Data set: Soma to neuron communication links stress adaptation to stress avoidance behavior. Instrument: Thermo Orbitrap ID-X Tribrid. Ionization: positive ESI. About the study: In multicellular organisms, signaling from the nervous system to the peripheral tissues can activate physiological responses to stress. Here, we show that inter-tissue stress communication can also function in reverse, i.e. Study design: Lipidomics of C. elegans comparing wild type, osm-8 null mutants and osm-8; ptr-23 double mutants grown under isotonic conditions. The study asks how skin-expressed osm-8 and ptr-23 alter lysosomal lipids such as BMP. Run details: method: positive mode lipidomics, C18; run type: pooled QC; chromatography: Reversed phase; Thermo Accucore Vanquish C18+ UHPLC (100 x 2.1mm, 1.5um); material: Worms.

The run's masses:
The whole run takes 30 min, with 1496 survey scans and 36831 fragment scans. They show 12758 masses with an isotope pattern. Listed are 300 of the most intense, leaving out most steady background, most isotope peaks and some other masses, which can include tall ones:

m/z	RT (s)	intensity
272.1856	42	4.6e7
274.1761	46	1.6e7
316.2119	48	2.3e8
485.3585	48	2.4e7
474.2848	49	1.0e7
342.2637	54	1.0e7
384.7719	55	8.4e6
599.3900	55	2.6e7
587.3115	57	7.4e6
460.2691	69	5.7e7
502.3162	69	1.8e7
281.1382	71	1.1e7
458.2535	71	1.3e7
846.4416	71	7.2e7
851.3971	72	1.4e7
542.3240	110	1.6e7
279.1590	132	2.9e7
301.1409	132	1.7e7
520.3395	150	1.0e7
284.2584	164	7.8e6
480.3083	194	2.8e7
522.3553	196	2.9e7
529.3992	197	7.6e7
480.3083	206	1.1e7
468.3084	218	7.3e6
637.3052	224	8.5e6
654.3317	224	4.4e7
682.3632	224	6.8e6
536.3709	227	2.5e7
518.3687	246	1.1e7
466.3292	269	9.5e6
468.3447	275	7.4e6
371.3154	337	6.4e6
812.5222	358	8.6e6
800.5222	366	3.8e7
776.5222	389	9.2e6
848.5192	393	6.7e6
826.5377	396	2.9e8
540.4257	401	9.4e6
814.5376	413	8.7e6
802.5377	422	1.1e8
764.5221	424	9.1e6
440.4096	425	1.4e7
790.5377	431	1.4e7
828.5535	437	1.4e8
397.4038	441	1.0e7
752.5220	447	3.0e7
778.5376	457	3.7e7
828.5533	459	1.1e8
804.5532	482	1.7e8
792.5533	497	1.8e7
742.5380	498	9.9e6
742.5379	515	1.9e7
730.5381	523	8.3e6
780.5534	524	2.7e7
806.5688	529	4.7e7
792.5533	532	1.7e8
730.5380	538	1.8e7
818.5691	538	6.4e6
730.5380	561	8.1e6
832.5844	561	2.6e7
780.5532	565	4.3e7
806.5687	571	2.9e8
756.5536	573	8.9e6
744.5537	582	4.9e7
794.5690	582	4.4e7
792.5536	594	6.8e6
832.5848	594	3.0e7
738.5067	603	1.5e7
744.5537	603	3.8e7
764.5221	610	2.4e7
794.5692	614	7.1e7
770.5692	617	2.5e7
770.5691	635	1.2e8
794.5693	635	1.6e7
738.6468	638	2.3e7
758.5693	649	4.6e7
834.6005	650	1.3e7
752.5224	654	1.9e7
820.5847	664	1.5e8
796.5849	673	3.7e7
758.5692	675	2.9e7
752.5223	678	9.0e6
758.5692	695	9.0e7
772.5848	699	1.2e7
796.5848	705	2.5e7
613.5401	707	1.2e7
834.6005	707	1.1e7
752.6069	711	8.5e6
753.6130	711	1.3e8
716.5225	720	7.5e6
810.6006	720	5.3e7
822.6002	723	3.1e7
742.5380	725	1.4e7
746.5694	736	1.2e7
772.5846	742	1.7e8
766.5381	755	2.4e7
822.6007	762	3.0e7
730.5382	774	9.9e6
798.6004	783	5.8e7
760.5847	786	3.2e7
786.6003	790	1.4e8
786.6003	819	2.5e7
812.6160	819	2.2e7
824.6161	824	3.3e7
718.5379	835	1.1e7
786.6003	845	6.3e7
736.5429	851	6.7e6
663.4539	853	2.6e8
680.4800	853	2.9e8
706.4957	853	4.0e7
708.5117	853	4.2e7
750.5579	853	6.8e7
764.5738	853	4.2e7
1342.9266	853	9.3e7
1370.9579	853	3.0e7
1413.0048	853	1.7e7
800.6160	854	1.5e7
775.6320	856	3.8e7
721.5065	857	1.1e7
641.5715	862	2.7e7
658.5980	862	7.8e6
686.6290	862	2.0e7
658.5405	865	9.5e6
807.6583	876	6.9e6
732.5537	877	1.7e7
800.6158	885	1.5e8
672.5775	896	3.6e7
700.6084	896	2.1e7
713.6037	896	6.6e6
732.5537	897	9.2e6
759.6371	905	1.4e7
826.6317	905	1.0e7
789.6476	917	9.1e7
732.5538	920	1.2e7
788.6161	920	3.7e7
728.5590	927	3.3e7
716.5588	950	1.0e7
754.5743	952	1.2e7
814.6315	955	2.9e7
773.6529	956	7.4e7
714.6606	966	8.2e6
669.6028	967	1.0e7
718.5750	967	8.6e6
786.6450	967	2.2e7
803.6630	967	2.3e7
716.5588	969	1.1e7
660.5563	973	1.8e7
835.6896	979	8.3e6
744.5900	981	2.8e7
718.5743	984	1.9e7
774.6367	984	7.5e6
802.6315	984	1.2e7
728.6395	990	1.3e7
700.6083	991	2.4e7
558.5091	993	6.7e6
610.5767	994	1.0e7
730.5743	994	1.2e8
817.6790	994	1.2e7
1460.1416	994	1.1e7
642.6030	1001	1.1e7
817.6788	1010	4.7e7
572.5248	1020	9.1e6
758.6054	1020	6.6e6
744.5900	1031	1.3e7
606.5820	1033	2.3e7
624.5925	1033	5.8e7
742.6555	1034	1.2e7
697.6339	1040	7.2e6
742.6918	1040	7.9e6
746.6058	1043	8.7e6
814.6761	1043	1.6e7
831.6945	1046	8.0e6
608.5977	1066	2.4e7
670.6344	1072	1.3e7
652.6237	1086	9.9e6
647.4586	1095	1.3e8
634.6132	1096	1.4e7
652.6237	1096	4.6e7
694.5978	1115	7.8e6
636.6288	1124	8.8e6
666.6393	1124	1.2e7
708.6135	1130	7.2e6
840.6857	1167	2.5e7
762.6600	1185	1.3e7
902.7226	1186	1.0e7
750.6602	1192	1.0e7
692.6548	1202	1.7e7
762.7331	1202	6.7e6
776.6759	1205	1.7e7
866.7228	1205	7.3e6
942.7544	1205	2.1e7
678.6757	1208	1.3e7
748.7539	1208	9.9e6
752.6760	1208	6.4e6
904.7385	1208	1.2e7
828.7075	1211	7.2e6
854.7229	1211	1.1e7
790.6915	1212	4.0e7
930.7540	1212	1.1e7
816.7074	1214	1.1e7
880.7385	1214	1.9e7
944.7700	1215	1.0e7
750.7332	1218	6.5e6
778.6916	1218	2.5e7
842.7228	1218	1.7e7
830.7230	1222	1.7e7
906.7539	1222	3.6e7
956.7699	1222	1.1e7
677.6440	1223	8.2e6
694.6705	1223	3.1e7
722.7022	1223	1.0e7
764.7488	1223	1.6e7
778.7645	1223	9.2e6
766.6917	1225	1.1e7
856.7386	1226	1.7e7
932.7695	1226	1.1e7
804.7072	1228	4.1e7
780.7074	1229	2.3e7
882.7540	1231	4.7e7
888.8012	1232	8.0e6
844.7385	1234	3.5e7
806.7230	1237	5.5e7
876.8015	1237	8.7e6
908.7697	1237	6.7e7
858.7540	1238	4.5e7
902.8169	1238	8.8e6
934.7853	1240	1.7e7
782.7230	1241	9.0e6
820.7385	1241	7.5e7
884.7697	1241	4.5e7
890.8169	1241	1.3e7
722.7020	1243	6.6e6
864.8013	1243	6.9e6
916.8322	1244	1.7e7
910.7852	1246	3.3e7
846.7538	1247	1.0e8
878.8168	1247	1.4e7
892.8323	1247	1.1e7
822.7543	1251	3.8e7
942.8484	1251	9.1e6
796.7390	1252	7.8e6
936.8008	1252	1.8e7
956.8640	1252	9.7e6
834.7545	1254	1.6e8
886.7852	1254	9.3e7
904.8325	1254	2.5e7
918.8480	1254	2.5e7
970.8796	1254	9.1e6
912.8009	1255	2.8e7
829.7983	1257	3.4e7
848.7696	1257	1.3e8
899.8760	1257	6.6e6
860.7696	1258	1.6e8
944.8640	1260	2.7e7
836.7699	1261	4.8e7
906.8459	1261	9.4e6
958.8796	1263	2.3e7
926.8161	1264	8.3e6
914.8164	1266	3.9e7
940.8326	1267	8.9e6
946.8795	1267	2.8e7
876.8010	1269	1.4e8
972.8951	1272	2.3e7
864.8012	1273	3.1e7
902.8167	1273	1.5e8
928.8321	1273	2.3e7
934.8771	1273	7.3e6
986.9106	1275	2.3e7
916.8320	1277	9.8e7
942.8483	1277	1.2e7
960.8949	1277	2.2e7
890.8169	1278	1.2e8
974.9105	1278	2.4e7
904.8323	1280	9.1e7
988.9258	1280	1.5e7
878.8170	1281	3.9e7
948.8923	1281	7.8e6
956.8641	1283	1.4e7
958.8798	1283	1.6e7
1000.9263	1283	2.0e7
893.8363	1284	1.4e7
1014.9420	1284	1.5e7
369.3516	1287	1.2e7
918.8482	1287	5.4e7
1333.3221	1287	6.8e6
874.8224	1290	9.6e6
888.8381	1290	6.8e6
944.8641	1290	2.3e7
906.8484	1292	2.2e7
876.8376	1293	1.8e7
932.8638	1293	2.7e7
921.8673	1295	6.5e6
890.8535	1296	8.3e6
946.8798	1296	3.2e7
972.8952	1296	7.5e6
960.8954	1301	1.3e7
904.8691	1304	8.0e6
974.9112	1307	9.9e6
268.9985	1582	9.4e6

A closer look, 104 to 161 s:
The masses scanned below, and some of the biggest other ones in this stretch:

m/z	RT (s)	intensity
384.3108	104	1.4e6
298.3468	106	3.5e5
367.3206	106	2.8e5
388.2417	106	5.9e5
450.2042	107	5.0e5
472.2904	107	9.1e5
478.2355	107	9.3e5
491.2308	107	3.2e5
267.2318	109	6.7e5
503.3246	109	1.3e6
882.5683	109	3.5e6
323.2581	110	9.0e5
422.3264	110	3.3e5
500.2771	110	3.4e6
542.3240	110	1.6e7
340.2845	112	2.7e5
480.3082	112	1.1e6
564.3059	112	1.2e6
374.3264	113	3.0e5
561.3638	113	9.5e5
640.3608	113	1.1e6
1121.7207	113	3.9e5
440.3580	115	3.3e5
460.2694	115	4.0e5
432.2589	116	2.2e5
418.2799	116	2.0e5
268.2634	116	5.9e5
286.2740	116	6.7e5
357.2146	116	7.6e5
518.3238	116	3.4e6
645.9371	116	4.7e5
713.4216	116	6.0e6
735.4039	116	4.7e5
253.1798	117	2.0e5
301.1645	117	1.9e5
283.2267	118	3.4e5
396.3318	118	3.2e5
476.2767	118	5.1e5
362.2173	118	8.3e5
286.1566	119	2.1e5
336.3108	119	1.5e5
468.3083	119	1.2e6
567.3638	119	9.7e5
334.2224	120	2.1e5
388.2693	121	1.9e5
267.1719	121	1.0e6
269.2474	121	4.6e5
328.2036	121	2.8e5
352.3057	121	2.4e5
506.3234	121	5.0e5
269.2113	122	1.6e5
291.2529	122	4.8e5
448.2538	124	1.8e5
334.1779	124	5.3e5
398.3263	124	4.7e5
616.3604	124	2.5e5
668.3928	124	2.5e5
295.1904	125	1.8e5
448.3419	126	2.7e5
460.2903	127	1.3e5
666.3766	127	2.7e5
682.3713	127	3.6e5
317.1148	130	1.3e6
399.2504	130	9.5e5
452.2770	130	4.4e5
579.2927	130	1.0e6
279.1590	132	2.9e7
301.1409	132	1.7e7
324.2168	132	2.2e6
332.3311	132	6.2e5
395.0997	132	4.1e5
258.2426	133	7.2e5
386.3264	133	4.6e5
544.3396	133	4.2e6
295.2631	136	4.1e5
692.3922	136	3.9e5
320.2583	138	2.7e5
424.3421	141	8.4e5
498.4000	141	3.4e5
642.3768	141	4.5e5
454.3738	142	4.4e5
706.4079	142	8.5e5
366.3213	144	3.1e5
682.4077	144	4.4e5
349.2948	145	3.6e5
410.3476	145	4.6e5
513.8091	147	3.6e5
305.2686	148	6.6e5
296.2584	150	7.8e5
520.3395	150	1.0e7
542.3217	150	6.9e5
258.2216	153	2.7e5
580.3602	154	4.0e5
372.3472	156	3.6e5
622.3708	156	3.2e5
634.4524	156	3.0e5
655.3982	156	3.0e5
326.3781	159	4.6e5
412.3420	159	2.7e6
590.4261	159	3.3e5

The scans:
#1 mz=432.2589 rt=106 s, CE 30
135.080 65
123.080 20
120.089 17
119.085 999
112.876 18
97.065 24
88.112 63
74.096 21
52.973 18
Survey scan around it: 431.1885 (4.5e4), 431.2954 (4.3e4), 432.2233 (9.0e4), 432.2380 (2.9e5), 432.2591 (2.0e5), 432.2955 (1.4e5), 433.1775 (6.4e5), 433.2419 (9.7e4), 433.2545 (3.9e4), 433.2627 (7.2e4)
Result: Small ions: 135.080 C9H11O+, 119.085 C9H11+, 88.112 C5H14N+. Formula: undetermined. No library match. The spectrum may be mixed.

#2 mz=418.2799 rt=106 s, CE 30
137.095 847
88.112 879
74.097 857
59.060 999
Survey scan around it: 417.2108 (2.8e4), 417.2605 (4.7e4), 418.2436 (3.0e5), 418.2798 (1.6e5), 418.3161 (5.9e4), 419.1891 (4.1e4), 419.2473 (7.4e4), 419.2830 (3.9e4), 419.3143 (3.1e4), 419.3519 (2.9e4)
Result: Tentative composition C21H40NO7+. This scan alone may not settle the call. The spectrum may be mixed.
Annotated peaks:
74.097 C4H12N+
88.112 C5H14N+
137.095 C9H13O+

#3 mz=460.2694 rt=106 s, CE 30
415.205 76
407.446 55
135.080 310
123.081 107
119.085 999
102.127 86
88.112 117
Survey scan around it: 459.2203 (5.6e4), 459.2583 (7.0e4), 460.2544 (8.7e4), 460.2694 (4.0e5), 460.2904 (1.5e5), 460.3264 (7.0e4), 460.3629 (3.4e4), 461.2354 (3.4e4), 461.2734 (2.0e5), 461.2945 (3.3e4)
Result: Tentative composition C26H38NO6+. This scan alone may not settle the call. The spectrum may be mixed.
Annotated peaks:
88.112 C5H14N+
102.127 C6H16N+
119.085 C9H11+
123.081 C8H11O+
135.080 C9H11O+

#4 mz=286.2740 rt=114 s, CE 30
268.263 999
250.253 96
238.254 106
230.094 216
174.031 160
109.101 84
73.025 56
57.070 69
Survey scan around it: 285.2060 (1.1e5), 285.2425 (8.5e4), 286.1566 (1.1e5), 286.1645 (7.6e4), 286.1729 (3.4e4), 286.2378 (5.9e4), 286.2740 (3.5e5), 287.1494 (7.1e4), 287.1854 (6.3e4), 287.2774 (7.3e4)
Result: C17H36NO2+; most likely C17H35NO2 as [M+H]+. No structure assigned.
Annotated peaks:
57.070 C4H9+
109.101 C8H13+
250.253 C17H32N+ (2 H2O lost)
268.263 C17H34NO+ (H2O lost)

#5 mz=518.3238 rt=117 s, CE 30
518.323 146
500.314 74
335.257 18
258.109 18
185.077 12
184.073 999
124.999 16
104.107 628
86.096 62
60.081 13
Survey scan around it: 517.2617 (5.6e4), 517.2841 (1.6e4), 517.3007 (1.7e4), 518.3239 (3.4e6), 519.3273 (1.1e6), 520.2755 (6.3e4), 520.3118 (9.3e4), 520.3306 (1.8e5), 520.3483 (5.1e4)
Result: Fragments are those of a lysophosphatidylcholine. Mass fits LPC 18:3, C26H48NO7P, as [M+H]+. Double-bond position and branching are not determined.
Annotated peaks:
86.096 C5H12N+
104.107 C5H14NO+
184.073 C5H15NO4P+
518.323 precursor

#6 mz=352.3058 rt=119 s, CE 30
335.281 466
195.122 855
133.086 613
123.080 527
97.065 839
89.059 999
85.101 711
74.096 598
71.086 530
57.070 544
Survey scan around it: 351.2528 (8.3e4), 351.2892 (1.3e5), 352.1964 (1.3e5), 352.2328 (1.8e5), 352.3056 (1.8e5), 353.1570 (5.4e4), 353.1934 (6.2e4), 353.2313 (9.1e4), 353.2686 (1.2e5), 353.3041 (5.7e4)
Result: The ion is C18H42NO5+.
Annotated peaks:
57.070 C4H9+
71.086 C5H11+
85.101 C6H13+
97.065 C6H9O+
123.080 C8H11O+
195.122 C8H19O5+ (C10H23N lost)

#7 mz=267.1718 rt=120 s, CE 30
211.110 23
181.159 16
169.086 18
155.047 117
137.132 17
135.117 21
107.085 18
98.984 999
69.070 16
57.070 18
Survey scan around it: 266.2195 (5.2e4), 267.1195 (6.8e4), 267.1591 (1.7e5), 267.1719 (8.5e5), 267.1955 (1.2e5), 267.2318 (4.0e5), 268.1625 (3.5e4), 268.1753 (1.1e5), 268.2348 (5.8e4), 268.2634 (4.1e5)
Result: [M+H]+ of C12H27O4P: Tributyl phosphate, CCCCOP(=O)(OCCCC)OCCCC.
Annotated peaks:
98.984 H4O4P+ (C12H24 lost)
155.047 C4H12O4P+ (C8H16 lost)
Ranked candidates for C12H27O4P [M+H]+:
0.90 Tributyl phosphate, CCCCOP(=O)(OCCCC)OCCCC
0.10 something else

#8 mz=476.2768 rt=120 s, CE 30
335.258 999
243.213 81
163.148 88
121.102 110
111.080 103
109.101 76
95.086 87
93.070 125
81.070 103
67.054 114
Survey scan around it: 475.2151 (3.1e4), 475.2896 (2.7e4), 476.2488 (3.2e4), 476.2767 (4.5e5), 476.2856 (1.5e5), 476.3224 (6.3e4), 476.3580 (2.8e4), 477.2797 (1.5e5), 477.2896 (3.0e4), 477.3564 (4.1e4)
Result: Fragments are those of a lysophosphatidylethanolamine. Mass fits LPE 18:3, C23H42NO7P, as [M+H]+. Double-bond position and branching are not determined.
Annotated peaks:
67.054 C5H7+
81.070 C6H9+
93.070 C7H9+
95.086 C7H11+
109.101 C8H13+
111.080 C7H11O+
121.102 C9H13+
163.148 C12H19+
335.258 C21H35O3+ (C2H8NO4P lost)

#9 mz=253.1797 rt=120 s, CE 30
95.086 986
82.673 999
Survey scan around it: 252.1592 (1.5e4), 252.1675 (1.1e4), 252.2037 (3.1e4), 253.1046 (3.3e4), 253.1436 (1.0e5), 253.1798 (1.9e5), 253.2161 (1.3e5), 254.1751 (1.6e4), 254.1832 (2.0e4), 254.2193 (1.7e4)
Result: The ion is C15H25O3+. This scan alone may not settle the call. The spectrum may be mixed.

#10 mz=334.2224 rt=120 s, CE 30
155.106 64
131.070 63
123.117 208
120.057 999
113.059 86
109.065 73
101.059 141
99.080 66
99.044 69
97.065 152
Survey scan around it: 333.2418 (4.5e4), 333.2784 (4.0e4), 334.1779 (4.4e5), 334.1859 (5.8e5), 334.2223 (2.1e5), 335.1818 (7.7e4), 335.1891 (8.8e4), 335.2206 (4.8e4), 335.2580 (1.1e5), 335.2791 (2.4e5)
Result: C16H32NO6+; most likely C16H28O6 as [M+NH4]+. No structure assigned. The spectrum may be mixed.
Annotated peaks:
97.065 C6H9O+
99.044 C5H7O2+
99.080 C6H11O+
101.059 C5H9O2+
109.065 C7H9O+
113.059 C6H9O2+
120.057 C8H8O+•
123.117 C9H15+
131.070 C6H11O3+
155.106 C9H15O2+ (C7H17NO4 lost)

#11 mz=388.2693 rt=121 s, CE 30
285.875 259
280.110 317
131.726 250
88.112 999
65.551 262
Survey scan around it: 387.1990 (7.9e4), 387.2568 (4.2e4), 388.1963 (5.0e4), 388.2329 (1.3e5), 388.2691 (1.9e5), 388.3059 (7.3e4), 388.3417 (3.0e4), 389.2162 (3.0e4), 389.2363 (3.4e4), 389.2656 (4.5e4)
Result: Tentative composition C20H38NO6+. This scan alone may not settle the call. Much of the strong signal is not assigned to this ion. The spectrum may be mixed.

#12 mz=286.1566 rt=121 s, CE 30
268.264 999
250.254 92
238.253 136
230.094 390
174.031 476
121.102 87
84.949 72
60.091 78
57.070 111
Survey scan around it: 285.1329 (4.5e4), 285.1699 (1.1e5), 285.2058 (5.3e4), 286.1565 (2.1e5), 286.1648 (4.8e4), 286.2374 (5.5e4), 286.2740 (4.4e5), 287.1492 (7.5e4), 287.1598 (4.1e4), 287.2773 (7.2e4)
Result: Neutral losses: C4H8 to 230.094. Small ions: 57.070 C4H9+. Formula: undetermined. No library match. The spectrum may be mixed.

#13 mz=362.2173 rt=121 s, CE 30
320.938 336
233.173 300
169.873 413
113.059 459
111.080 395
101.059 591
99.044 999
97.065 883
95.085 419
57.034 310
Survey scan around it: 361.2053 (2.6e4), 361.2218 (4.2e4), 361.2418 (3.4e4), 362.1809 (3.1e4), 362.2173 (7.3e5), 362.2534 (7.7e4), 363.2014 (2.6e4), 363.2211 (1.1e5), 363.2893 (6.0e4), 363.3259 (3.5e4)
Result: The ion is C17H32NO7+.
Annotated peaks:
57.034 C3H5O+
95.085 C7H11+
97.065 C6H9O+
99.044 C5H7O2+
101.059 C5H9O2+
111.080 C7H11O+
113.059 C6H9O2+
Ranked candidates for C17H28O7 [M+NH4]+:
0.11 [6-oxo-6-(2-prop-2-enoyloxyethoxy)hexyl] 6-hydroxyhexanoate, C=CC(=O)OCCOC(=O)CCCCCOC(=O)CCCCCO
0.04 C=CC(=O)OCCCOC(C1COC(C)(C)O1)C1COC(C)(C)O1
0.85 something else

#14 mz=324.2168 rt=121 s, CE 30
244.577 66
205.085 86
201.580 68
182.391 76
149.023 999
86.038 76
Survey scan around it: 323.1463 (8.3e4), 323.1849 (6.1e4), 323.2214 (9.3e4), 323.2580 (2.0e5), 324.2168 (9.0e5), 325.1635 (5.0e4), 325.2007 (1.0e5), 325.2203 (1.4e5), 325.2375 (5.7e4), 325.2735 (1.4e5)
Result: Tentative composition C18H30NO4+.
Annotated peaks:
149.023 C8H5O3+

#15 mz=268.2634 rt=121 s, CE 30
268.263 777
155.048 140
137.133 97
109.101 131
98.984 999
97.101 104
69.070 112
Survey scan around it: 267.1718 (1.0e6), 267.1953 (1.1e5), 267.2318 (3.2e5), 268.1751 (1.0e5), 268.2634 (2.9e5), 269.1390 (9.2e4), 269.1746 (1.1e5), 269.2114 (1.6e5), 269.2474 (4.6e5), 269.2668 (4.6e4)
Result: Tentative composition C17H34NO+. This scan alone may not settle the call. Much of the strong signal is not assigned to this ion.

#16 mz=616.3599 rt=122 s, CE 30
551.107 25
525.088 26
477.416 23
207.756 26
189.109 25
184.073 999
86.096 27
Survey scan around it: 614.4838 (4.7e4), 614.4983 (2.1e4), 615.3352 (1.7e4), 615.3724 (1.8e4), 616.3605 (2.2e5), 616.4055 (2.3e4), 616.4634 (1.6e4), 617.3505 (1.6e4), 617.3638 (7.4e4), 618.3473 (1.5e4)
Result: Candidate ion formulas, none certain: C31H55NO9P+, score 0.25. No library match.

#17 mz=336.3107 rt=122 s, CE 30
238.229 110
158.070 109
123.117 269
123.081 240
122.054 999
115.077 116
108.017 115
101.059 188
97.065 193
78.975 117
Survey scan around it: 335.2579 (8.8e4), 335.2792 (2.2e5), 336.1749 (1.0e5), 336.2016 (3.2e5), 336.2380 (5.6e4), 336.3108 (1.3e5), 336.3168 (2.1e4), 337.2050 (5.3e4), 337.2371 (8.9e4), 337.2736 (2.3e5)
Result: Tentative composition C18H42NO4+. This spectrum alone may not be enough to confirm it. Much of the strong signal is not assigned to this ion. The spectrum may be mixed.

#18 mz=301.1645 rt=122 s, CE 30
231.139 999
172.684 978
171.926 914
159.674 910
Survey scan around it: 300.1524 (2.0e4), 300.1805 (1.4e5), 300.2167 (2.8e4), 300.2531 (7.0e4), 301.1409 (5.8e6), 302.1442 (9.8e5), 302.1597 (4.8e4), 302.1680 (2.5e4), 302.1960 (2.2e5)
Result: Tentative composition C15H25O6+. This scan alone may not settle the call. The spectrum may be mixed.

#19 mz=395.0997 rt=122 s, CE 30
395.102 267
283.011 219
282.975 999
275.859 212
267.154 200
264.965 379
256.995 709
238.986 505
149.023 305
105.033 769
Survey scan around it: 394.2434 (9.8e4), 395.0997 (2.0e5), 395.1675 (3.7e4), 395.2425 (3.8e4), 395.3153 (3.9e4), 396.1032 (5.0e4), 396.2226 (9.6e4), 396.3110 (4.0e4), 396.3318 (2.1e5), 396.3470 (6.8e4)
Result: Candidate ion formulas, none certain: C18H20ClN2O6+, score 0.12. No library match. The spectrum may be mixed.

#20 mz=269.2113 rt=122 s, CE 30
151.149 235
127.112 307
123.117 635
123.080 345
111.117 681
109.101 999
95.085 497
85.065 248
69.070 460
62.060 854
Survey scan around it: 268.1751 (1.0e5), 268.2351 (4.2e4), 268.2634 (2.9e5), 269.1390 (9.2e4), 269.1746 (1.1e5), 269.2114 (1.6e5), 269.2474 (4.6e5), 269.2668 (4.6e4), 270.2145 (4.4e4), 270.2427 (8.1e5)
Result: Tentative composition C16H29O3+. The spectrum may be mixed.
Annotated peaks:
69.070 C5H9+
85.065 C5H9O+ (C11H20O2 lost)
95.085 C7H11+ (C9H18O3 lost)
109.101 C8H13+ (C8H16O3 lost)
111.117 C8H15+ (C8H14O3 lost)
123.080 C8H11O+ (C8H18O2 lost)
123.117 C9H15+ (C7H14O3 lost)
127.112 C8H15O+ (C8H14O2 lost)
Ranked candidates for C16H28O3 [M+H]+:
0.11 CC1CCC(C(O)(C(=O)O)C2CCCCC2)C(C)C1
0.04 3-dodecyloxolane-2,5-dione, CCCCCCCCCCCCC1CC(=O)OC1=O
0.04 COC(=O)C1CCC(C(C)CC(=O)CC(C)C)CC1
0.81 something else

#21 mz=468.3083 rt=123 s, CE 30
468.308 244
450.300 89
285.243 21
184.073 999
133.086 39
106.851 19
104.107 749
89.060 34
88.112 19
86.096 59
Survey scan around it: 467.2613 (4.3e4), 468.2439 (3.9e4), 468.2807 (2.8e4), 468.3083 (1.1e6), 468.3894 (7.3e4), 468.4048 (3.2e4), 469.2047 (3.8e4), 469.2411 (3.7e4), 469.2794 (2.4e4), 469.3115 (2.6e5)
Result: Fragments are those of a lysophosphatidylcholine. Mass fits LPC 14:0, C22H46NO7P, as [M+H]+. The spectrum gives chain length, not branching or attachment site.
Annotated peaks:
86.096 C5H12N+
104.107 C5H14NO+
184.073 C5H15NO4P+
468.308 precursor

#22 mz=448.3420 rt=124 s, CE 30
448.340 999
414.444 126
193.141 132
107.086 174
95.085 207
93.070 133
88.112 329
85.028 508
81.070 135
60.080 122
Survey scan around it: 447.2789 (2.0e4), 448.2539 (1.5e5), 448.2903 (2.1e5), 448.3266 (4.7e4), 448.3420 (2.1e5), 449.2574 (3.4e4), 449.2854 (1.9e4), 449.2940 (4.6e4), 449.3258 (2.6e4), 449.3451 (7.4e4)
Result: The ion is C27H46NO4+.
Annotated peaks:
60.080 C3H10N+
81.070 C6H9+
85.028 C4H5O2+
88.112 C5H14N+
93.070 C7H9+
95.085 C7H11+
107.086 C8H11+
448.340 precursor

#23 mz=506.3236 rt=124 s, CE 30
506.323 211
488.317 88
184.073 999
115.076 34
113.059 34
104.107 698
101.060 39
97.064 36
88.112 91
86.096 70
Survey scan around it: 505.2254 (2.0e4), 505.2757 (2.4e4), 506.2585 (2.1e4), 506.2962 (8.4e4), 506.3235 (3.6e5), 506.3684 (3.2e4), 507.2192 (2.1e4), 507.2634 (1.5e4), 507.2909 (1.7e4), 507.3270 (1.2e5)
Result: Level 3: LPC 17:2 | C25H48NO7P | [M+H]+. The chain is known only by its carbons and double bonds.
Annotated peaks:
86.096 C5H12N+
88.112 C5H14N+
104.107 C5H14NO+
184.073 C5H15NO4P+
506.323 precursor

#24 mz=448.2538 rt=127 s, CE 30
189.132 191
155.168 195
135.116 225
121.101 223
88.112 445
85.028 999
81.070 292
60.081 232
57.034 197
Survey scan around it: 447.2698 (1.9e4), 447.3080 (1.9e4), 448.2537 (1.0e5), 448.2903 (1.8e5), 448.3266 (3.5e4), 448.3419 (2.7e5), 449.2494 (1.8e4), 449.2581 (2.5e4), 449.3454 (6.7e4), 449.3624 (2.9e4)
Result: The ion is C21H38NO9+.
Annotated peaks:
57.034 C3H5O+
60.081 C3H10N+
81.070 C6H9+
85.028 C4H5O2+
88.112 C5H14N+
121.101 C9H13+
135.116 C10H15+

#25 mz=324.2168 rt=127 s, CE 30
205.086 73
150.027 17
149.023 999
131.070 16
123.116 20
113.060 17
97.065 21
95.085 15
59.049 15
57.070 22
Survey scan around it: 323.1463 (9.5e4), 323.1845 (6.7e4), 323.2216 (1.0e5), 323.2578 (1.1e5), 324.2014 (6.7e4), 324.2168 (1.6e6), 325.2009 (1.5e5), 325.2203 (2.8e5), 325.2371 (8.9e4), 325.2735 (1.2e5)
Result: The ion is C18H30NO4+.
Annotated peaks:
149.023 C8H5O3+

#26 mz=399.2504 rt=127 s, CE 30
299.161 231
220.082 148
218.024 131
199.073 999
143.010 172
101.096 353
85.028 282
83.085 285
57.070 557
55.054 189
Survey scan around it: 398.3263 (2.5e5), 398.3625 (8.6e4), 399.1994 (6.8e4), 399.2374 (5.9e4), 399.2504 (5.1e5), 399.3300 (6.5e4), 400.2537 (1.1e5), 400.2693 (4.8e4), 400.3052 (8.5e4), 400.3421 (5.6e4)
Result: [M+H]+ of C18H39O7P: Tri(butoxyethyl)phosphate, CCCCOCCOP(=O)(OCCOCCCC)OCCOCCCC. Likely class: Organic phosphoric acids and derivatives.
Annotated peaks:
55.054 C4H7+
57.070 C4H9+ (piece *CCCC)
83.085 C6H11+
85.028 C4H5O2+
101.096 C6H13O+ (piece *CCOCCCC)
143.010 C2H8O5P+
199.073 C6H16O5P+
299.161 C12H28O6P+ (piece *OP(=O)(OCCOCCCC)OCCOCCCC)
Ranked candidates for C18H39O7P [M+H]+:
0.94 Tri(butoxyethyl)phosphate, CCCCOCCOP(=O)(OCCOCCCC)OCCOCCCC
0.06 something else

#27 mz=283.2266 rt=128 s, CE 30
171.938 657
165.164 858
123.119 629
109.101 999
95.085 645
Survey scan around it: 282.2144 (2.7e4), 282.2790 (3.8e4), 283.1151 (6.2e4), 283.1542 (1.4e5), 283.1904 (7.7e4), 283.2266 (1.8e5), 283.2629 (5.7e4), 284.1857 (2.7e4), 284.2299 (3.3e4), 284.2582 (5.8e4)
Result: The ion is C17H31O3+.
Annotated peaks:
95.085 C7H11+ (C10H20O3 lost)
109.101 C8H13+ (C9H18O3 lost)
165.164 C12H21+ (C5H10O3 lost)
Ranked candidates for C17H30O3 [M+H]+:
0.09 [(4E)-5,9-dimethyldeca-4,8-dienyl] 2-methylpropyl carbonate, CC(C)=CCCC(C)=CCCCOC(=O)OCC(C)C
0.06 CC=CCCC(C)=CCCC(C)OC(=O)OCC(C)C
0.85 something else

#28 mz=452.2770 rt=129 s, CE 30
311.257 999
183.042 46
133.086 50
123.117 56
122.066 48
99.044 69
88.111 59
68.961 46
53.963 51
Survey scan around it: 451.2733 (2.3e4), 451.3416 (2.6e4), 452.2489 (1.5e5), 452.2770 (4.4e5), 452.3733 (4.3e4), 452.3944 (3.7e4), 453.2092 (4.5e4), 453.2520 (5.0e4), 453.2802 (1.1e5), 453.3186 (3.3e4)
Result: [M+H]+ of LPE 16:1, C21H42NO7P (rule-based lipid annotation). Double-bond position and branching are not determined.
Annotated peaks:
88.111 C5H14N+
99.044 C5H7O2+
123.117 C9H15+
133.086 C6H13O3+
183.042 C5H12O5P+
311.257 C19H35O3+ (C2H8NO4P lost)

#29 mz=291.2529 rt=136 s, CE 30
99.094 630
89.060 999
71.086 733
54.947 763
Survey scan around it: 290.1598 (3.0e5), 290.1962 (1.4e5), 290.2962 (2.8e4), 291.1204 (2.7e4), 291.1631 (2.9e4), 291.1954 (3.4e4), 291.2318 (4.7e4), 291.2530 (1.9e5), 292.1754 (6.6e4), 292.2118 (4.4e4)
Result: The ion is C16H35O4+.
Annotated peaks:
71.086 C5H11+

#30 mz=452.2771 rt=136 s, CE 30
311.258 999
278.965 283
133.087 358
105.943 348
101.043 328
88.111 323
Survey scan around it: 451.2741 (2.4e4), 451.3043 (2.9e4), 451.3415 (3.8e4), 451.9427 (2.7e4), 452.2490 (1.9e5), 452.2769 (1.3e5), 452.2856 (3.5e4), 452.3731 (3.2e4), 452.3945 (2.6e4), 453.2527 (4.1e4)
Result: Likely the lipid LPE 16:1 (C21H42NO7P, [M+H]+). The spectrum may be mixed.
Annotated peaks:
88.111 C5H14N+
133.087 C6H13O3+
311.258 C19H35O3+ (C2H8NO4P lost)

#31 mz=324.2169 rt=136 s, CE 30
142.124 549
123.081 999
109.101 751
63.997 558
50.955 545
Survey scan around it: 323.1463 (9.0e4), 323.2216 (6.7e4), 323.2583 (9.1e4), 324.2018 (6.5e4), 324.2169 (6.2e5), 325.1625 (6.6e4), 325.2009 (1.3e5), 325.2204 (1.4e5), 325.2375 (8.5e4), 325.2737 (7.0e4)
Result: Tentative composition C18H30NO4+.
Annotated peaks:
109.101 C8H13+
123.081 C8H11O+

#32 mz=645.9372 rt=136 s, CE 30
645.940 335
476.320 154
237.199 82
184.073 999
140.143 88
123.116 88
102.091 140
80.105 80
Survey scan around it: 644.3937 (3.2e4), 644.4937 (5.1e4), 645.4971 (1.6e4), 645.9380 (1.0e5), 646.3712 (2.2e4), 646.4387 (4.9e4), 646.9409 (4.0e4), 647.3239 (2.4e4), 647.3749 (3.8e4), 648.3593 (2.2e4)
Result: Small ions: 140.143 C9H18N+, 123.116 C9H15+, 102.091 C5H12NO+. Formula: undetermined. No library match.

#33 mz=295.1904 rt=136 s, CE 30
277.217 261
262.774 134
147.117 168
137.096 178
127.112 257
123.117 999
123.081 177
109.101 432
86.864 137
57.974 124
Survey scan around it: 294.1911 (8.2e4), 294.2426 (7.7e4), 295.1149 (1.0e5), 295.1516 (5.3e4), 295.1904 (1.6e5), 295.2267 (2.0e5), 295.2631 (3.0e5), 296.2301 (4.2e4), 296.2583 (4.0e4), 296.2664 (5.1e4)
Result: The ion is C17H27O4+.
Annotated peaks:
109.101 C8H13+ (C9H14O4 lost)
123.081 C8H11O+ (C9H16O3 lost)
123.117 C9H15+ (C8H12O4 lost)
127.112 C8H15O+ (C9H12O3 lost)
137.096 C9H13O+ (C8H14O3 lost)
147.117 C11H15+ (C6H12O4 lost)

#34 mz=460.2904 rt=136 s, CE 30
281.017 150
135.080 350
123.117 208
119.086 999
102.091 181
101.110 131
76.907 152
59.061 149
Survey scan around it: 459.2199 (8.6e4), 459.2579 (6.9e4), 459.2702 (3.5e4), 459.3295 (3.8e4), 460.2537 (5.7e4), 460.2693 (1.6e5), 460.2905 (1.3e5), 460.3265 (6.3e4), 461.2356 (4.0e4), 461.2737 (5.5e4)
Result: Tentative composition C23H42NO8+. This spectrum alone may not be enough to confirm it. The spectrum may be mixed.
Annotated peaks:
119.086 C9H11+
123.117 C9H15+
135.080 C9H11O+

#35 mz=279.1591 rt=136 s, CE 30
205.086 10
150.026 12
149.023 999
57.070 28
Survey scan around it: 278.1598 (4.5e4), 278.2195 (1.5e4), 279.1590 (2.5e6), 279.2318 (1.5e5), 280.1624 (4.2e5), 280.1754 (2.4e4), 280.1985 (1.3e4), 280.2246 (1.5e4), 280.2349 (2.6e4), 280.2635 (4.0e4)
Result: Tentatively Dibutyl phthalate, CCCCOC(=O)c1ccccc1C(=O)OCCCC or a related isomer (C16H22O4, [M+H]+).
Annotated peaks:
149.023 C8H5O3+ (C8H18O lost)
Ranked candidates for C16H22O4 [M+H]+:
0.32 Dibutyl phthalate, CCCCOC(=O)c1ccccc1C(=O)OCCCC
0.06 Butyl isobutyl phthalate, CCCCOC(=O)c1ccccc1C(=O)OCC(C)C
0.06 Octyl hydrogen phthalate, CCCCCCCCOC(=O)c1ccccc1C(=O)O
0.03 Diisobutyl phthalate, CC(C)COC(=O)c1ccccc1C(=O)OCC(C)C
0.53 something else

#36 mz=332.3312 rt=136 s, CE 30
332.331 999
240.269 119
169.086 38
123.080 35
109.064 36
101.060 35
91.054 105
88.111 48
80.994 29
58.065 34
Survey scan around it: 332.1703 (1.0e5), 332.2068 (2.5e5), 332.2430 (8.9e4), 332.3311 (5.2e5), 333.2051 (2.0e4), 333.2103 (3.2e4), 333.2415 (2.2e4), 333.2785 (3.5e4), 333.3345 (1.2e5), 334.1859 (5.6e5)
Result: [M]+ of C23H42N; probably Benzyl-dimethyl-tetradecylammonium, CCCCCCCCCCCCCC[N+](C)(C)Cc1ccccc1 or a near isomer. Likely class: Benzene and substituted derivatives.
Annotated peaks:
58.065 C3H8N+
88.111 C5H14N+
91.054 C7H7+
240.269 C16H34N+ (C7H8 lost)
332.331 precursor
Ranked candidates for C23H42N [M]+:
0.44 Benzyl-dimethyl-tetradecylammonium, CCCCCCCCCCCCCC[N+](C)(C)Cc1ccccc1
0.56 something else

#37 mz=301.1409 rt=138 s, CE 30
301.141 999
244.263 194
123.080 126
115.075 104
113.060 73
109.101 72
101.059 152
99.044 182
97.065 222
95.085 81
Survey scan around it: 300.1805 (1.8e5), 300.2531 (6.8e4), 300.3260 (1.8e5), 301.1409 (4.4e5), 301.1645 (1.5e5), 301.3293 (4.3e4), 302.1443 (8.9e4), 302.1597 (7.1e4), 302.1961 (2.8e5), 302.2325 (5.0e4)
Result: Appears at about the same time as scan 35, and together they fit one molecule, C16H22O4, as [M+H]+ there and [M+Na]+ here. That would make the ion C16H22NaO4+.
Annotated peaks:
95.085 C7H11+
97.065 C6H9O+
99.044 C5H7O2+
101.059 C5H9O2+
109.101 C8H13+ (C8H9NaO4 lost)
113.060 C6H9O2+ (C10H13NaO2 lost)
115.075 C6H11O2+ (C10H11NaO2 lost)
123.080 C8H11O+ (C8H11NaO3 lost)
301.141 precursor

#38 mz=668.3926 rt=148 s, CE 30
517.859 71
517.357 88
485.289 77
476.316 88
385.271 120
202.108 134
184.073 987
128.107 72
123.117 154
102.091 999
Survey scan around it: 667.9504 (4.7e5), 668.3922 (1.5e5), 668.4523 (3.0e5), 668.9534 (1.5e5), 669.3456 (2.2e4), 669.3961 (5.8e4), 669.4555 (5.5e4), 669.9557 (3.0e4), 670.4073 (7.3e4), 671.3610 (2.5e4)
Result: Small ions: 128.107 C7H14NO+, 123.117 C9H15+, 102.091 C5H12NO+. Formula: undetermined. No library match. The spectrum may be mixed.

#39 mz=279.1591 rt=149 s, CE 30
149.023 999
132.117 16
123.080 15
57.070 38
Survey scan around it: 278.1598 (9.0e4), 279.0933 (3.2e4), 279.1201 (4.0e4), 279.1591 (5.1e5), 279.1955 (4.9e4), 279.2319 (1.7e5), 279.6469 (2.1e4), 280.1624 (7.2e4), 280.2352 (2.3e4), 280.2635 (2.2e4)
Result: C16H23O4+; most likely C16H22O4 as [M+H]+. No structure assigned.
Annotated peaks:
149.023 C8H5O3+ (C8H18O lost)
Ranked candidates for C16H22O4 [M+H]+:
0.32 Dibutyl phthalate, CCCCOC(=O)c1ccccc1C(=O)OCCCC
0.04 Diisobutyl phthalate, CC(C)COC(=O)c1ccccc1C(=O)OCC(C)C
0.64 something else

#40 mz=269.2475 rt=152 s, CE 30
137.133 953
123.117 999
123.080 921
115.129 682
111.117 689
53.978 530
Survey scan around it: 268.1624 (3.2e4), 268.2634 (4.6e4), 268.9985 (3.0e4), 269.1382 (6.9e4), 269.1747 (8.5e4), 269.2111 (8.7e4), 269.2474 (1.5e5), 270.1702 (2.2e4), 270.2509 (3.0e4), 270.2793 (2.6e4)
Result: Tentative composition C17H33O2+. The spectrum may be mixed.
Annotated peaks:
111.117 C8H15+ (C9H18O2 lost)
123.080 C8H11O+
123.117 C9H15+ (C8H18O2 lost)
137.133 C10H17+ (C7H16O2 lost)
Ranked candidates for C17H32O2 [M+H]+:
0.10 7-Methyl-Z-tetradecen-1-ol acetate, CCCCCC=CC(C)CCCCCCOC(C)=O
0.08 3-heptyl-4-hexyl-3,6-dihydro-1,2-dioxine, CCCCCCCC1OOCC=C1CCCCCC
0.06 CCOCOC1CCCC2C1C(C)(C)C(C)C2(C)C
0.76 something else

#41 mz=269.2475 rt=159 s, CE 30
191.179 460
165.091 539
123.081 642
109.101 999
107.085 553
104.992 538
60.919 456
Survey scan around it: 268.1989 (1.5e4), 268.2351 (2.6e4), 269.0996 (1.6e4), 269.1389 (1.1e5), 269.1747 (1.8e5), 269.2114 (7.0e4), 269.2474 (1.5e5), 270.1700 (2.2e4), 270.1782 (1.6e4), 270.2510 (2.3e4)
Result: The ion is C17H33O2+. This scan alone may not settle the call. The spectrum may be mixed.
Annotated peaks:
107.085 C8H11+
109.101 C8H13+ (C9H20O2 lost)
123.081 C8H11O+
191.179 C14H23+

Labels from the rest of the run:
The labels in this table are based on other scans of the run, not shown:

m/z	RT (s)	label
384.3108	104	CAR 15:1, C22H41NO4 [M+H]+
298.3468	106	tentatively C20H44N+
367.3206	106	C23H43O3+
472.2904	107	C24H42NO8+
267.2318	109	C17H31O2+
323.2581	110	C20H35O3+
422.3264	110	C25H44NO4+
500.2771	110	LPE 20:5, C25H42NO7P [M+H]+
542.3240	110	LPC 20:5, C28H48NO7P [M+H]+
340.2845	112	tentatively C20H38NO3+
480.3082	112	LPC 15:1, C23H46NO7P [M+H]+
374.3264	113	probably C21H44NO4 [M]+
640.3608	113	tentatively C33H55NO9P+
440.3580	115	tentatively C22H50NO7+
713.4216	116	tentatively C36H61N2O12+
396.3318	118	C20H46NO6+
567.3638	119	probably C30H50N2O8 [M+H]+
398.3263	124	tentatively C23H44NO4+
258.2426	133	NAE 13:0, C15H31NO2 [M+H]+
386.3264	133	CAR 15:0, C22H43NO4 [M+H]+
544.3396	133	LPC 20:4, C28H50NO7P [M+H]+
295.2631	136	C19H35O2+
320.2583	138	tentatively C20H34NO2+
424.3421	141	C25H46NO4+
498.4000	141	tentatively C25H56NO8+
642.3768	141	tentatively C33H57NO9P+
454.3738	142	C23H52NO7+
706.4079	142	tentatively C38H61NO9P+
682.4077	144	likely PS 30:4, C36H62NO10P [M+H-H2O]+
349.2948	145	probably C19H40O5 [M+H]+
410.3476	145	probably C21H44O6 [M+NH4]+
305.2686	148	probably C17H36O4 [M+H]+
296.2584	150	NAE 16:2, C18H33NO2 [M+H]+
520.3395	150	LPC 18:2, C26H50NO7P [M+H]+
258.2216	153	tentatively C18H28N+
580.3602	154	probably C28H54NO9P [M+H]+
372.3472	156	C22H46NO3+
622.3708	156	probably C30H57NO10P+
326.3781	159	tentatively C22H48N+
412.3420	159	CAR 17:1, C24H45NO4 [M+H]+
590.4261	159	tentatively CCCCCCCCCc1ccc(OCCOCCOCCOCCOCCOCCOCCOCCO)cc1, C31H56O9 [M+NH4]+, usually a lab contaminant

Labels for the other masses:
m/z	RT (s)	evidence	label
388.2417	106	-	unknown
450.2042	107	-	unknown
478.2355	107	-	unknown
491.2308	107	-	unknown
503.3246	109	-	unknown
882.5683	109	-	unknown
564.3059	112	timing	probably [M+Na]+ of the molecule that gives 542.3240 (LPC 20:5)
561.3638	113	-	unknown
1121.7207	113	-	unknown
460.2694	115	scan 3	tentatively C26H38NO6+ (the spectrum may be mixed)
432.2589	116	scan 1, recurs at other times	unknown (perhaps background, or a peak's tail)
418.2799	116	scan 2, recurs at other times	tentatively C21H40NO7+ (the spectrum may be mixed) (perhaps background, or a peak's tail)
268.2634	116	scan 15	tentatively C17H34NO+ (the spectrum may be mixed)
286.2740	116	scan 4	probably C17H35NO2 [M+H]+
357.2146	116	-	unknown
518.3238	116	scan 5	LPC 18:3, C26H48NO7P [M+H]+
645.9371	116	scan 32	unknown
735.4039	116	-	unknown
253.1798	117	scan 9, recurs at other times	probably C15H25O3+ (the spectrum may be mixed) (perhaps background, or a peak's tail)
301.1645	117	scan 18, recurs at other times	tentatively C15H25O6+ (the spectrum may be mixed) (perhaps background, or a peak's tail)
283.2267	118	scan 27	C17H31O3+
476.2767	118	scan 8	LPE 18:3, C23H42NO7P [M+H]+
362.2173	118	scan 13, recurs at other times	C17H32NO7+ (perhaps background, or a peak's tail)
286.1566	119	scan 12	unknown
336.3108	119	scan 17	tentatively C18H42NO4+ (the spectrum may be mixed)
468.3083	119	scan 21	LPC 14:0, C22H46NO7P [M+H]+
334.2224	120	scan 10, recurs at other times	probably C16H28O6 [M+NH4]+ (the spectrum may be mixed) (perhaps background, or a peak's tail)
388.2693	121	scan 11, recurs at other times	tentatively C20H38NO6+ (the spectrum may be mixed) (perhaps background, or a peak's tail)
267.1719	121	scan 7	Tributyl phosphate, C12H27O4P [M+H]+, usually a lab contaminant
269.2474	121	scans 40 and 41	tentatively C17H33O2+ (the spectrum may be mixed)
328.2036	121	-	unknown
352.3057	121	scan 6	C18H42NO5+
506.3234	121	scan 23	LPC 17:2, C25H48NO7P [M+H]+
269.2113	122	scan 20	tentatively C16H29O3+ (the spectrum may be mixed)
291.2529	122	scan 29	C16H35O4+
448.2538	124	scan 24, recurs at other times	C21H38NO9+ (perhaps background, or a peak's tail)
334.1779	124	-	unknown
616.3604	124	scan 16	unknown
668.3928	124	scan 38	unknown
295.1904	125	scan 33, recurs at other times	C17H27O4+ (perhaps background, or a peak's tail)
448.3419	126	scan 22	C27H46NO4+
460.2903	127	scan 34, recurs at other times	tentatively C23H42NO8+ (the spectrum may be mixed) (perhaps background, or a peak's tail)
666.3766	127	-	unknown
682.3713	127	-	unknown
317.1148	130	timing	probably [M+K]+ of the molecule that gives 279.1590 (tentatively Dibutyl phthalate or an isomer), usually a lab contaminant
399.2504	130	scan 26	Tri(butoxyethyl)phosphate, C18H39O7P [M+H]+, usually a lab contaminant
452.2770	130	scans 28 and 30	LPE 16:1, C21H42NO7P [M+H]+
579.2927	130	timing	probably [2M+Na]+ of the molecule that gives 279.1590 (tentatively Dibutyl phthalate or an isomer), usually a lab contaminant
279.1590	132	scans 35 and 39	tentatively Dibutyl phthalate or an isomer, C16H22O4 [M+H]+, usually a lab contaminant
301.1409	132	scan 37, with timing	probably [M+Na]+ of the molecule that gives 279.1590 (tentatively Dibutyl phthalate or an isomer), usually a lab contaminant
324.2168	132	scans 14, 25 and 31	tentatively C18H30NO4+
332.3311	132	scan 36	likely Benzyl-dimethyl-tetradecylammonium or an isomer, C23H42N [M]+, usually a lab contaminant
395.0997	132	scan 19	unknown
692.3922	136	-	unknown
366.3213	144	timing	probably [M+NH4]+ of the molecule that gives 349.2948 (C19H40O5)
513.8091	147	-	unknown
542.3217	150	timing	probably [M+Na]+ of the molecule that gives 520.3395 (LPC 18:2)
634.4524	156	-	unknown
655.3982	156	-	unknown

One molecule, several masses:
- At 110 s, 2 masses probably come from one molecule, LPC 20:5 (C28H48NO7P): 542.3240 [M+H]+ and 564.3059 [M+Na]+.
- At 132 s, 4 masses probably come from one molecule, tentatively Dibutyl phthalate or an isomer (C16H22O4), usually a lab contaminant: 279.1590 [M+H]+, 301.1409 [M+Na]+, 317.1148 [M+K]+ and 579.2927 [2M+Na]+.
- At 145 s, 2 masses probably come from one molecule, C19H40O5: 349.2948 [M+H]+ and 366.3213 [M+NH4]+.
- At 150 s, 2 masses probably come from one molecule, LPC 18:2 (C26H50NO7P): 520.3395 [M+H]+ and 542.3217 [M+Na]+.